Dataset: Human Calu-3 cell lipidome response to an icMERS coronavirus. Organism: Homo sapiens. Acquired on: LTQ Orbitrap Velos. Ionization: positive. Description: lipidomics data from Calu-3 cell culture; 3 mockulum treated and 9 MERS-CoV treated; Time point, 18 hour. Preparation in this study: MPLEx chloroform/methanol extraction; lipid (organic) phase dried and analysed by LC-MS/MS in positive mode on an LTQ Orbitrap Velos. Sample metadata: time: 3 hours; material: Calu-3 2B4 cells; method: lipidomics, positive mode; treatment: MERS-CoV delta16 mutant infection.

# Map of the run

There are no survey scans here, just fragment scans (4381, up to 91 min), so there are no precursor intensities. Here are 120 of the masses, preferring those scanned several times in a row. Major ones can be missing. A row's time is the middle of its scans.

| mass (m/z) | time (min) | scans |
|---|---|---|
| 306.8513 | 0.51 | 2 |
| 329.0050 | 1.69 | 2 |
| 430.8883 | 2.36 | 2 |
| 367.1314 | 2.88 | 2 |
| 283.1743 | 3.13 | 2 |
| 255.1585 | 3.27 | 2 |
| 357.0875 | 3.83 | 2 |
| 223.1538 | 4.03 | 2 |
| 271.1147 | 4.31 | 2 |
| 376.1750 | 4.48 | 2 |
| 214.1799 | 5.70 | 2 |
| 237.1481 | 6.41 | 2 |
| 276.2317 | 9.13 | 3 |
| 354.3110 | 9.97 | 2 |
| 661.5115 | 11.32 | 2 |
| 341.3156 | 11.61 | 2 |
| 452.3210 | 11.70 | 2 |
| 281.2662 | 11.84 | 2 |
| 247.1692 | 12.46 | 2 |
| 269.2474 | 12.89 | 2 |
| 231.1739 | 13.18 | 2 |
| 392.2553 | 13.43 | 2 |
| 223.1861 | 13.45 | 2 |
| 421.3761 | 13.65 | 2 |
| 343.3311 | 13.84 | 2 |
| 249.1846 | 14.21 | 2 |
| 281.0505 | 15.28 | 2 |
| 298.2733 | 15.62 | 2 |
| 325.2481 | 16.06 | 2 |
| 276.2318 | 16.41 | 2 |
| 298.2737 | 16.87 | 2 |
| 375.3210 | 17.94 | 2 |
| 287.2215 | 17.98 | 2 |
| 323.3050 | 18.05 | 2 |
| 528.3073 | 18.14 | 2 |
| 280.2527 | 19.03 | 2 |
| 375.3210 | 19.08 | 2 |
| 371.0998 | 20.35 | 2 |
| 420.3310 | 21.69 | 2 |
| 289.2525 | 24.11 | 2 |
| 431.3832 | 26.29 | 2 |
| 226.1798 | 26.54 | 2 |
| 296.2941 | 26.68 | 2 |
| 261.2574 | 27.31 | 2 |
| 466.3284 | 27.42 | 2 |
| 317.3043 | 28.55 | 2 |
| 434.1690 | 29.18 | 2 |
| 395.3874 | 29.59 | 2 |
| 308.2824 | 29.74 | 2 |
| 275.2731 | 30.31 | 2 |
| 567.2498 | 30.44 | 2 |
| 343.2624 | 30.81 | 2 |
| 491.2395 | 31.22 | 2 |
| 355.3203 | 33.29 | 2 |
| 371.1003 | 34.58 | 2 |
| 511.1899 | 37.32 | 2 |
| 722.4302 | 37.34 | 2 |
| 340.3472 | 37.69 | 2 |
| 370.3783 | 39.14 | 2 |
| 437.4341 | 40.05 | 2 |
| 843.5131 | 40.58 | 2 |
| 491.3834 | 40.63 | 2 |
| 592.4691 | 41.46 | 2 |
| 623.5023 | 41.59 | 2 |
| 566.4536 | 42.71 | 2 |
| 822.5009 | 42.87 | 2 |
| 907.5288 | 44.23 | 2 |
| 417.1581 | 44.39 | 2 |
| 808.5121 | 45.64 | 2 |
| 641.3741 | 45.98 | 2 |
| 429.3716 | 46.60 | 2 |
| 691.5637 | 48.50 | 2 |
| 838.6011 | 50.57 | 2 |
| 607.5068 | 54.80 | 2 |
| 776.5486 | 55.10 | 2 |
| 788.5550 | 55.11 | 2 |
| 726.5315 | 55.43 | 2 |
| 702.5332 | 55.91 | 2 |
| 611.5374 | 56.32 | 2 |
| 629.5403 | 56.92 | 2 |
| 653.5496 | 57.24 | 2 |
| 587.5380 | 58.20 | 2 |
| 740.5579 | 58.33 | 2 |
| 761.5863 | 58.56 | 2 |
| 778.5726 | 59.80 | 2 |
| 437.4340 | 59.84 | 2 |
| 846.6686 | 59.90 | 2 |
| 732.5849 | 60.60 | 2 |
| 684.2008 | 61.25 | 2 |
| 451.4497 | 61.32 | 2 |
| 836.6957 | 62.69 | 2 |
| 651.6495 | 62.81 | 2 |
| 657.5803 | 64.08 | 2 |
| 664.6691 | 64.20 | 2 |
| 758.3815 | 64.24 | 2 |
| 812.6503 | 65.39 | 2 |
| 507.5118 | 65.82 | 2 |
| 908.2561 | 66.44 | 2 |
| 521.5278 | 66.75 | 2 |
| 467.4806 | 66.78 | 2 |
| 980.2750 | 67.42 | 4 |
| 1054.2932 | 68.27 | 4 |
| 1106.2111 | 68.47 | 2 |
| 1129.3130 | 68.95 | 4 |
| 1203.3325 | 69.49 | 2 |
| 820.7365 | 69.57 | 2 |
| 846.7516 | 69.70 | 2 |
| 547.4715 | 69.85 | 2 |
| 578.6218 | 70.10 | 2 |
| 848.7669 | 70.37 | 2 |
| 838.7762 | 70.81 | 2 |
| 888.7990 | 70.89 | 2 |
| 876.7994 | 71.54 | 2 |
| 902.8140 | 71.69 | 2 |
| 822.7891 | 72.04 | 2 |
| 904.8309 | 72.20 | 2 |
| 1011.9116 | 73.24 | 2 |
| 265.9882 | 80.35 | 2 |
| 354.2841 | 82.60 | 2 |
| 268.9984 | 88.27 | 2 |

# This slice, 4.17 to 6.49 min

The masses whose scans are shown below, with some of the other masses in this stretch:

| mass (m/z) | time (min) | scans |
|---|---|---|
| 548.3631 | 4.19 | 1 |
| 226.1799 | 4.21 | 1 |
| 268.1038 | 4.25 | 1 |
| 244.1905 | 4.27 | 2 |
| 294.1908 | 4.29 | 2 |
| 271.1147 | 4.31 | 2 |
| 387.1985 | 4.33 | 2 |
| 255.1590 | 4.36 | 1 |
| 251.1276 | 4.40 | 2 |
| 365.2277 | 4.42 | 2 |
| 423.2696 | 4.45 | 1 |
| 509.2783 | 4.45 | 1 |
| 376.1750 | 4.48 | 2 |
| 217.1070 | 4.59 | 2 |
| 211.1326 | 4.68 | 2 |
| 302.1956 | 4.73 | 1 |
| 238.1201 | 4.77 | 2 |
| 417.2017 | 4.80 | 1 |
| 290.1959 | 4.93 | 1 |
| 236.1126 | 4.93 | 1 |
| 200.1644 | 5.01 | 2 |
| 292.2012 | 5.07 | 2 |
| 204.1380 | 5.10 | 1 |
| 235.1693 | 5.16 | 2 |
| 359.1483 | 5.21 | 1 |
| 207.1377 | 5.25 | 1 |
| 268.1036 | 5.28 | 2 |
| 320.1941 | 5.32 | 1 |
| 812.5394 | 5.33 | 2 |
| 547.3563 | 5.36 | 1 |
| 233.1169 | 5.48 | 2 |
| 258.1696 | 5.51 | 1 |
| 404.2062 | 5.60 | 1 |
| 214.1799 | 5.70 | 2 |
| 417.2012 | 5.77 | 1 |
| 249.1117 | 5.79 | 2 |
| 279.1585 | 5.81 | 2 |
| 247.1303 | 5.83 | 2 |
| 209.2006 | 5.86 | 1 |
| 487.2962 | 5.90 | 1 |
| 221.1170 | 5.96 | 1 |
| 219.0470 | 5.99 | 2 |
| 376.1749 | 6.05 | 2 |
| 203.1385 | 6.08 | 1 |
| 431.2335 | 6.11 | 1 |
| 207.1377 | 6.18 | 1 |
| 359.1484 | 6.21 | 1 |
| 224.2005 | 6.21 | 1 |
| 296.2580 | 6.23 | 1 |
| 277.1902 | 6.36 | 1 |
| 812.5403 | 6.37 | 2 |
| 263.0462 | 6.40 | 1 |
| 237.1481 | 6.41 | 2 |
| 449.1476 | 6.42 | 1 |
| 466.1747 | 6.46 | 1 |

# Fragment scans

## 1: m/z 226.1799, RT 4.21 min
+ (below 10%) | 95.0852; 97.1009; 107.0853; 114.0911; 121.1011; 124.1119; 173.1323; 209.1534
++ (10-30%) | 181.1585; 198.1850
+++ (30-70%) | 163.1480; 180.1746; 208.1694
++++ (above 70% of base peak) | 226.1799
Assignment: Ion formula C13H24NO2+; adduct and structure open. (p = 1.00).
Peaks: 95.0852 = C7H11+ | 97.1009 = C7H13+ | 107.0853 = C8H11+ | 114.0911 = C6H12NO+ | 121.1011 = C9H13+ | 124.1119 = C8H14N+ | 163.1480 = C12H19+ | 173.1323 = C13H17+ | 180.1746 = C12H22N+ | 181.1585 = C12H21O+ | 198.1850 = C12H24NO+ | 208.1694 = C13H22NO+ | 209.1534 = C13H21O2+ | 226.1799 = C13H24NO2+ precursor

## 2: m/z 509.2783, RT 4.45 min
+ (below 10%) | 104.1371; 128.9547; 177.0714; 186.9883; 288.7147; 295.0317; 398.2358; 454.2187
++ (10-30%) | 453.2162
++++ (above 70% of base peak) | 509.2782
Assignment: Ion C29H43NaO4P+, likely [M+Na]+ of C29H43O4P; structure open. (p = 0.88). Likely class: Organic phosphoric acids and derivatives. Another ion of the same compound would help confirm this.
Peaks: 453.2162 = C25H35NaO4P+ | 509.2782 = C29H43NaO4P+ precursor

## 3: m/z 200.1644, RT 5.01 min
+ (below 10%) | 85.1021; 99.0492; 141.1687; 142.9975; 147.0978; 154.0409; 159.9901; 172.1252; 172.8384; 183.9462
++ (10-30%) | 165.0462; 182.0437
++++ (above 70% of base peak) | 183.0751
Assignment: Ion formula C11H22NO2+; adduct and structure open. This scan alone may not settle the call. Some main peaks are unassigned, so the spectrum may be mixed.

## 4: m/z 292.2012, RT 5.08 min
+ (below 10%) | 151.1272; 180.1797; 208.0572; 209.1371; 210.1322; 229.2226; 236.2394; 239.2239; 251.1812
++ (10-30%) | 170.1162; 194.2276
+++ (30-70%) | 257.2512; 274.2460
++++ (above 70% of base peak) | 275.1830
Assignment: Ion formula C16H26N3O2+; adduct and structure open. This scan alone may not settle the call.

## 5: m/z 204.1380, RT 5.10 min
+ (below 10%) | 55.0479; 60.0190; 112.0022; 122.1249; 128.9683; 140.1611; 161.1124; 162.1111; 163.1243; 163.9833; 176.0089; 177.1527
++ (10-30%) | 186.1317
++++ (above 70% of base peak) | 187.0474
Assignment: Tentative composition C13H18NO+. This scan alone may not settle the call. Some main peaks are unassigned, so the spectrum may be mixed.

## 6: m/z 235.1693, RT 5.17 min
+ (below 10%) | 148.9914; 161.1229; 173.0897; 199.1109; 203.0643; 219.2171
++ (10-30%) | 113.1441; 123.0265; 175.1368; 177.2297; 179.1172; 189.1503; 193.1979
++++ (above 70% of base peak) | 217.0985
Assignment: Tentative composition C15H23O2+. This scan alone may not settle the call. Some main peaks are unassigned, so the spectrum may be mixed.

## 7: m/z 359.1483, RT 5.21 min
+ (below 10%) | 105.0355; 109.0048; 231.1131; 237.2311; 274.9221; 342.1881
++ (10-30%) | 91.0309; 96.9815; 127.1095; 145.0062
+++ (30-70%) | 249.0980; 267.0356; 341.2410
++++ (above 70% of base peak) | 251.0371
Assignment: Ion formula C20H23O6+; adduct and structure open. This scan alone may not settle the call. Some main peaks are unassigned, so the spectrum may be mixed.

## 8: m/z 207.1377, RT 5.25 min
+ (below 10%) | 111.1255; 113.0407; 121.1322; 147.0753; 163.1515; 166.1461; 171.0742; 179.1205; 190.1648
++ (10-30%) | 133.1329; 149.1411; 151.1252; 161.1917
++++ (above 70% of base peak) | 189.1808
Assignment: Ion formula C13H19O2+; adduct and structure open. This scan alone may not settle the call. Some main peaks are unassigned, so the spectrum may be mixed.

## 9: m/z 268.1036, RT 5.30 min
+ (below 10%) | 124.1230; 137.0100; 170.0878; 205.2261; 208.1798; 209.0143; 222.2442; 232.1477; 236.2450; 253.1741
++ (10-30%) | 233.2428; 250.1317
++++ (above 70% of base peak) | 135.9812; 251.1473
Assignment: Ion formula C10H14N5O4+; adduct and structure open. This scan alone may not settle the call. Some main peaks are unassigned, so the spectrum may be mixed.

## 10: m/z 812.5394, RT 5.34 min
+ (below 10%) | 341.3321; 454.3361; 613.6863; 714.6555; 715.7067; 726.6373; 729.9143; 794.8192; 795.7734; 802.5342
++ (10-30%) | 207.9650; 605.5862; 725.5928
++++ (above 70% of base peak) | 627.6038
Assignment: Tentative composition C44H79NO10P+. This scan alone may not settle the call.

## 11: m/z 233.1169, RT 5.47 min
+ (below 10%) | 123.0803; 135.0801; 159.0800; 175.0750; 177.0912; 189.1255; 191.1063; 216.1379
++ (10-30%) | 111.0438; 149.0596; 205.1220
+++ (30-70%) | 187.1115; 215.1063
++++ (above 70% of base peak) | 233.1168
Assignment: Ion C14H17O3+, likely [M+H]+ of C14H16O3; structure open. (p = 0.70).
Peaks: 111.0438 = C6H7O2+ | 123.0803 = C8H11O+ | 135.0801 = C9H11O+ | 149.0596 = C9H9O2+ | 159.0800 = C11H11O+ | 175.0750 = C11H11O2+ | 177.0912 = C11H13O2+ | 187.1115 = C13H15O+ | 191.1063 = C12H15O2+ | 205.1220 = C13H17O2+ | 215.1063 = C14H15O2+ | 233.1168 = C14H17O3+ precursor

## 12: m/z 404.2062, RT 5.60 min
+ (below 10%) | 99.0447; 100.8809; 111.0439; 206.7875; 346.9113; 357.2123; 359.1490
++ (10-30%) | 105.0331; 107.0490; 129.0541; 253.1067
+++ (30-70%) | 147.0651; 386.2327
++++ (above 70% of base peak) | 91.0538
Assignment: Ion formula C22H30NO6+; adduct and structure open. (p = 0.94).
Peaks: 91.0538 = C7H7+ | 99.0447 = C5H7O2+ | 105.0331 = C7H5O+ | 107.0490 = C7H7O+ | 111.0439 = C6H7O2+ | 129.0541 = C6H9O3+ | 147.0651 = C6H11O4+ | 253.1067 = C13H17O5+ | 359.1490 = C20H23O6+

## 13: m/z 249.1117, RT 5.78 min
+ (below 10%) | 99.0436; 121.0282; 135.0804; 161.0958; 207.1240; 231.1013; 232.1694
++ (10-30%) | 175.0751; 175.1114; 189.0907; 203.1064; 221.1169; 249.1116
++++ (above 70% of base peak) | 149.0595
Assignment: Ion formula C14H17O4+; adduct and structure open. (p = 1.00).
Peaks: 99.0436 = C5H7O2+ | 121.0282 = C7H5O2+ | 149.0595 = C9H9O2+ | 175.0751 = C11H11O2+ | 175.1114 = C12H15O+ | 189.0907 = C12H13O2+ | 203.1064 = C13H15O2+ | 221.1169 = C13H17O3+ | 231.1013 = C14H15O3+ | 249.1116 = C14H17O4+ precursor

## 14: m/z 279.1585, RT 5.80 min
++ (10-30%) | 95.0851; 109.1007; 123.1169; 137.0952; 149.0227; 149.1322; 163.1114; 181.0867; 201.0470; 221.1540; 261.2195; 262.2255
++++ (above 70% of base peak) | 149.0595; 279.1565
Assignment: Ion formula C16H23O4+; adduct and structure open. (p = 0.96).
Peaks: 95.0851 = C7H11+ | 109.1007 = C8H13+ | 123.1169 = C9H15+ | 137.0952 = C9H13O+ | 149.0227 = C8H5O3+ | 149.0595 = C9H9O2+ | 149.1322 = C11H17+ | 163.1114 = C11H15O+ | 181.0867 = C10H13O3+ | 221.1540 = C14H21O2+ | 279.1565 = C16H23O4+ precursor

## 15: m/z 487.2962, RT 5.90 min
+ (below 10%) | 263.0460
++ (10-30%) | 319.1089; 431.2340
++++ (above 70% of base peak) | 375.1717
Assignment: Tentatively CC(C)(C)c1cc2c(c(C(C)(C)C)c1)OP(=O)(O)Oc1c(cc(C(C)(C)C)cc1C(C)(C)C)C2 (C29H43O4P, [M+H]+). (p = 0.54).
Chance of each structure for C29H43O4P [M+H]+: CC(C)(C)c1cc2c(c(C(C)(C)C)c1)OP(=O)(O)Oc1c(cc(C(C)(C)C)cc1C(C)(C)C)C2 0.54 | CC(C)(C)c1ccc2c(C(C)(C)C)c1Cc1c(C(C)(C)C)ccc(c1C(C)(C)C)OP(=O)(O)O2 0.04 | COP1(=O)Oc2c(cc(C(C)(C)C)cc2C(C)(C)C)-c2cc(C(C)(C)C)cc(C(C)(C)C)c2O1 0.04 | CC(C)(C)c1cc2c(c(C(C)(C)C)c1)Cc1c(cc(C(C)(C)C)cc1C(C)(C)C)OP(=O)(O)O2 0.04 | not listed 0.34
Peaks: 319.1089 = C17H20O4P+ | 375.1717 = C21H28O4P+ | 431.2340 = C25H36O4P+

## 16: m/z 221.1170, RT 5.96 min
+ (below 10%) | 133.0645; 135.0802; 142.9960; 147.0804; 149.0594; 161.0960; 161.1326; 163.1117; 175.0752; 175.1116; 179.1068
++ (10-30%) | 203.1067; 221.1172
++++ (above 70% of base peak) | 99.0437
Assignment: Ion C13H17O3+, likely [M+H]+ of C13H16O3; structure open. (p = 0.97).
Chance of each structure for C13H16O3 [M+H]+: 5-(4-ethoxyphenyl)-5-methyloxolan-2-one, CCOc1ccc(C2(C)CCC(=O)O2)cc1 0.10 | 1-(4-ethoxyphenyl)pentane-1,4-dione, CCOc1ccc(C(=O)CCC(C)=O)cc1 0.04 | not listed 0.86
Peaks: 99.0437 = C5H7O2+ | 147.0804 = C10H11O+ | 161.0960 = C11H13O+ | 175.0752 = C11H11O2+ | 175.1116 = C12H15O+ | 203.1067 = C13H15O2+ | 221.1172 = C13H17O3+ precursor

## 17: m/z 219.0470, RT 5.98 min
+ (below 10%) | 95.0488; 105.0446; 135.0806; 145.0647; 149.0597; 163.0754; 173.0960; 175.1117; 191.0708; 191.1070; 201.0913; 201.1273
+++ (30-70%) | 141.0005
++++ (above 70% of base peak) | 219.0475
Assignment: Likely Diphenylsulfone, O=S(=O)(c1ccccc1)c1ccccc1 (C12H10O2S, [M+H]+). (p = 0.89). Likely class: Benzene and substituted derivatives.
Chance of each structure for C12H10O2S [M+H]+: Diphenylsulfone, O=S(=O)(c1ccccc1)c1ccccc1 0.89 | not listed 0.11
Peaks: 141.0005 = C6H5O2S+ | 145.0647 = C10H9O+ | 149.0597 = C9H9O2+ | 219.0475 = C12H11O2S+ precursor

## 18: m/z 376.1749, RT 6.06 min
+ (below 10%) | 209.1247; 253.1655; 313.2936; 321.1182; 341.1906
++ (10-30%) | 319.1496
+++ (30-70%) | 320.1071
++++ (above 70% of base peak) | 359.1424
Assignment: Tentative composition C20H26NO6+. This scan alone may not settle the call. Some main peaks are unassigned, so the spectrum may be mixed.

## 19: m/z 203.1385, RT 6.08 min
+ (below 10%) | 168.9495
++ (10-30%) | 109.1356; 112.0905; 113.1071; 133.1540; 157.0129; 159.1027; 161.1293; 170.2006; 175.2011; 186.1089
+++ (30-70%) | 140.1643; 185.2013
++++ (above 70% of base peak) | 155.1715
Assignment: Tentative composition C9H19N2O3+. This scan alone may not settle the call. Some main peaks are unassigned, so the spectrum may be mixed.

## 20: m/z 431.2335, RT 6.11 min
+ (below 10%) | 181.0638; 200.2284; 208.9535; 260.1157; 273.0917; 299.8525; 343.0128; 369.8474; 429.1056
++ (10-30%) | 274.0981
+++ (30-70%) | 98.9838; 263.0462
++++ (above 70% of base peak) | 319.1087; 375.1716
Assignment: Losses from the precursor: C4H8 to 375.1716. Formula candidates: C25H36O4P+, score 0.50. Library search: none.

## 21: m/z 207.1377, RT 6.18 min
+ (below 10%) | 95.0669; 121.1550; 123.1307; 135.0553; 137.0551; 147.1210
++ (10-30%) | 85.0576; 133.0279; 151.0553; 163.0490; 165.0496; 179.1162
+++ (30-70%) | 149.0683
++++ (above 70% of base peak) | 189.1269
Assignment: Tentative composition C13H19O2+.

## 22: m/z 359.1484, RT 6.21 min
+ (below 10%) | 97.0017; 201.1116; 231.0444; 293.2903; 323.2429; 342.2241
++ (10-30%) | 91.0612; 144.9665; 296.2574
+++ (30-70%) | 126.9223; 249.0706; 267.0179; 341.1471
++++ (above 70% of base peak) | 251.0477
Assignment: Tentative composition C20H23O6+. This scan alone may not settle the call. Some main peaks are unassigned, so the spectrum may be mixed.

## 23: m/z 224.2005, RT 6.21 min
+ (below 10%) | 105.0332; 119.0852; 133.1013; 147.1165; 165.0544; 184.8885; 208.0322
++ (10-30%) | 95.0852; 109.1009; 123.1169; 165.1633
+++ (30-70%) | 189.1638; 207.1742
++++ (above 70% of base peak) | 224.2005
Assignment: Ion formula C14H26NO+; adduct and structure open. (p = 0.99).
Peaks: 95.0852 = C7H11+ | 109.1009 = C8H13+ | 119.0852 = C9H11+ | 123.1169 = C9H15+ | 147.1165 = C11H15+ | 165.1633 = C12H21+ | 189.1638 = C14H21+ | 207.1742 = C14H23O+ | 224.2005 = C14H26NO+ precursor

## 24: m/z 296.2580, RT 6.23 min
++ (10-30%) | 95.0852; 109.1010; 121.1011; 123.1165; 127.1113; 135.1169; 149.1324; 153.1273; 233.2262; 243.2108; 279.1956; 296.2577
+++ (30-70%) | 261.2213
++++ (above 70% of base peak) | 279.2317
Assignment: Ion formula C18H34NO2+; adduct and structure open. (p = 1.00).
Peaks: 95.0852 = C7H11+ | 109.1010 = C8H13+ | 121.1011 = C9H13+ | 123.1165 = C9H15+ | 127.1113 = C8H15O+ | 135.1169 = C10H15+ | 149.1324 = C11H17+ | 153.1273 = C10H17O+ | 233.2262 = C17H29+ | 243.2108 = C18H27+ | 261.2213 = C18H29O+ | 279.2317 = C18H31O2+ | 296.2577 = C18H34NO2+ precursor

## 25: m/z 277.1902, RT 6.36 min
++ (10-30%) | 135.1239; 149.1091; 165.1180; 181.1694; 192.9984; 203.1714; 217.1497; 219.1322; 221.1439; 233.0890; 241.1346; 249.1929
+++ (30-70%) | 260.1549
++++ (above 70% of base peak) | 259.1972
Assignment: Tentative composition C16H25N2O2+. This scan alone may not settle the call.

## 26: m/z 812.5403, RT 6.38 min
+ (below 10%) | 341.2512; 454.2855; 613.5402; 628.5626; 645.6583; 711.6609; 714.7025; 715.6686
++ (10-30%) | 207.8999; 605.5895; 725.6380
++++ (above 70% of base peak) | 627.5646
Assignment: Ion C44H79NO10P+, likely [M+H]+ of C44H78NO10P; structure open. This scan alone may not settle the call. (p = 0.75).
Peaks: 605.5895 = C43H75N+•

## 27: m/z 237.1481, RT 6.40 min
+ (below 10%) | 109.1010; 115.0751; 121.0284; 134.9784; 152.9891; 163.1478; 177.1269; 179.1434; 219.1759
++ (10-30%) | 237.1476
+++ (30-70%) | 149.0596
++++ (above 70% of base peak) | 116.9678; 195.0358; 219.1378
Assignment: Ion C14H21O3+, likely [M+H]+ of C14H20O3; structure open. Some main peaks are unassigned, so the spectrum may be mixed.

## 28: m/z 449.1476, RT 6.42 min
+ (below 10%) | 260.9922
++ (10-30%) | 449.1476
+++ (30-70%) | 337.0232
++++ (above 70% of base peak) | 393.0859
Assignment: Tentative composition C19H31O8P2+. This scan alone may not settle the call. (p = 0.71).
Chance of each structure for C19H30O8P2 [M+H]+: CC(C)(C)c1ccc(OP2(=O)OCC3(COP(=O)(O)OC3)CO2)c(C(C)(C)C)c1 0.32 | not listed 0.68
Peaks: 260.9922 = C5H11O8P2+ | 337.0232 = C11H15O8P2+ | 393.0859 = C15H23O8P2+ | 449.1476 = C19H31O8P2+ precursor

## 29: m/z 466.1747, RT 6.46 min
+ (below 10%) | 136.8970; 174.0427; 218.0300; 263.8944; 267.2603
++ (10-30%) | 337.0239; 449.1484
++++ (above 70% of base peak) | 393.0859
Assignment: Losses from the precursor: NH3 to 449.1484. Formula candidates: C28H24N3O4+, score 0.66. Assuming C28H24N3O4+: fragment formulas: 449.1484 C28H21N2O4+, 393.0859 C24H13N2O4+. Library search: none.

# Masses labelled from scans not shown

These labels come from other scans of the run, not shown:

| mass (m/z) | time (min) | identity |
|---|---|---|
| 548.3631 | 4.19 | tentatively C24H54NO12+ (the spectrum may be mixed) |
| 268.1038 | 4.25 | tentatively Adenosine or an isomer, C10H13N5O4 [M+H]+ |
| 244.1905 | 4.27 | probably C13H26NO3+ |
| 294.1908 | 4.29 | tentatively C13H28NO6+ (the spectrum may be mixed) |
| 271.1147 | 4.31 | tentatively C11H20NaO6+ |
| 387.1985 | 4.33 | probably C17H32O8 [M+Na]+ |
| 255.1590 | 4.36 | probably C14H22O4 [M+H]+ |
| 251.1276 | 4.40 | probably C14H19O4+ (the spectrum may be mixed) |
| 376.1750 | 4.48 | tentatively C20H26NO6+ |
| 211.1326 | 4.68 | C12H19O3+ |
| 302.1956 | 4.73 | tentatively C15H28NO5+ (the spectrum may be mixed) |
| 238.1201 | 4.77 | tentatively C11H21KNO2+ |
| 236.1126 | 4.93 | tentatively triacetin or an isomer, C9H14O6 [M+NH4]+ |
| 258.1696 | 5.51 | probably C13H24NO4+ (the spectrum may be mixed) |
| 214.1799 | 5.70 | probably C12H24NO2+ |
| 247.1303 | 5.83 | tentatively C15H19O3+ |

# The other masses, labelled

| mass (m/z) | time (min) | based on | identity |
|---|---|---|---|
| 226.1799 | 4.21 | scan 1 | C13H24NO2+ |
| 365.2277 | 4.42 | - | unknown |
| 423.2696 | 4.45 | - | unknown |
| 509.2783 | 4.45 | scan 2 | probably C29H43O4P [M+Na]+ |
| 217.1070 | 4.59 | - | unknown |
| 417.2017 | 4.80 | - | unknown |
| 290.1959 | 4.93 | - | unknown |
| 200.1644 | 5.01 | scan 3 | probably C11H22NO2+ (the spectrum may be mixed) |
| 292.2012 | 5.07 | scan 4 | probably C16H26N3O2+ |
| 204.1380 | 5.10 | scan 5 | tentatively C13H18NO+ (the spectrum may be mixed) |
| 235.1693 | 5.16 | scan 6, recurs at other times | tentatively C15H23O2+ (the spectrum may be mixed) (perhaps background, or a peak's tail) |
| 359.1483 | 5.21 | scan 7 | probably C20H23O6+ (the spectrum may be mixed) |
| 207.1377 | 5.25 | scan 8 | probably C13H19O2+ (the spectrum may be mixed) |
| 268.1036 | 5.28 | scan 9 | probably C10H14N5O4+ (the spectrum may be mixed) |
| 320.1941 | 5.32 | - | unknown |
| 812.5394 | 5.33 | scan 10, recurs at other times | tentatively C44H79NO10P+ (perhaps background, or a peak's tail) |
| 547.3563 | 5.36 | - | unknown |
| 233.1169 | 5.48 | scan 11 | probably C14H16O3 [M+H]+ |
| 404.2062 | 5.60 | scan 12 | C22H30NO6+ |
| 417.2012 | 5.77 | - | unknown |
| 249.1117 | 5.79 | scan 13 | C14H17O4+ |
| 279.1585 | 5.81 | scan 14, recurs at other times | C16H23O4+ (perhaps background, or a peak's tail) |
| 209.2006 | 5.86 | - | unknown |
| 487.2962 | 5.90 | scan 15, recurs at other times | tentatively CC(C)(C)c1cc2c(c(C(C)(C)C)c1)OP(=O)(O)Oc1c(cc(C(C)(C)C)cc1C(C)(C)C)C2, C29H43O4P [M+H]+, usually a lab contaminant (perhaps background, or a peak's tail) |
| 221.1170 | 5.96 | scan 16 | probably C13H16O3 [M+H]+ |
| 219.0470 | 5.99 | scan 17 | likely Diphenylsulfone, C12H10O2S [M+H]+, usually a lab contaminant |
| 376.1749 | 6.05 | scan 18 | tentatively C20H26NO6+ (the spectrum may be mixed) |
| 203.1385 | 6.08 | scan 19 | tentatively C9H19N2O3+ (the spectrum may be mixed) |
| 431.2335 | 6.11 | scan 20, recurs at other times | unknown (perhaps background, or a peak's tail) |
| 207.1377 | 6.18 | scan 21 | tentatively C13H19O2+ |
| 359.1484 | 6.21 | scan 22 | tentatively C20H23O6+ (the spectrum may be mixed) |
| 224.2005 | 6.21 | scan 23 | C14H26NO+ |
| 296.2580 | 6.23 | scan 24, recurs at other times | C18H34NO2+ (perhaps background, or a peak's tail) |
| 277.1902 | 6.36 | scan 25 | tentatively C16H25N2O2+ |
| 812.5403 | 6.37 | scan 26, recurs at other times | probably C44H78NO10P [M+H]+ (perhaps background, or a peak's tail) |
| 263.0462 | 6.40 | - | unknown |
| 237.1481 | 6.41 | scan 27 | probably C14H20O3 [M+H]+ (the spectrum may be mixed) |
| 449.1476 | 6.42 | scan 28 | tentatively C19H31O8P2+ |
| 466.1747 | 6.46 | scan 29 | unknown |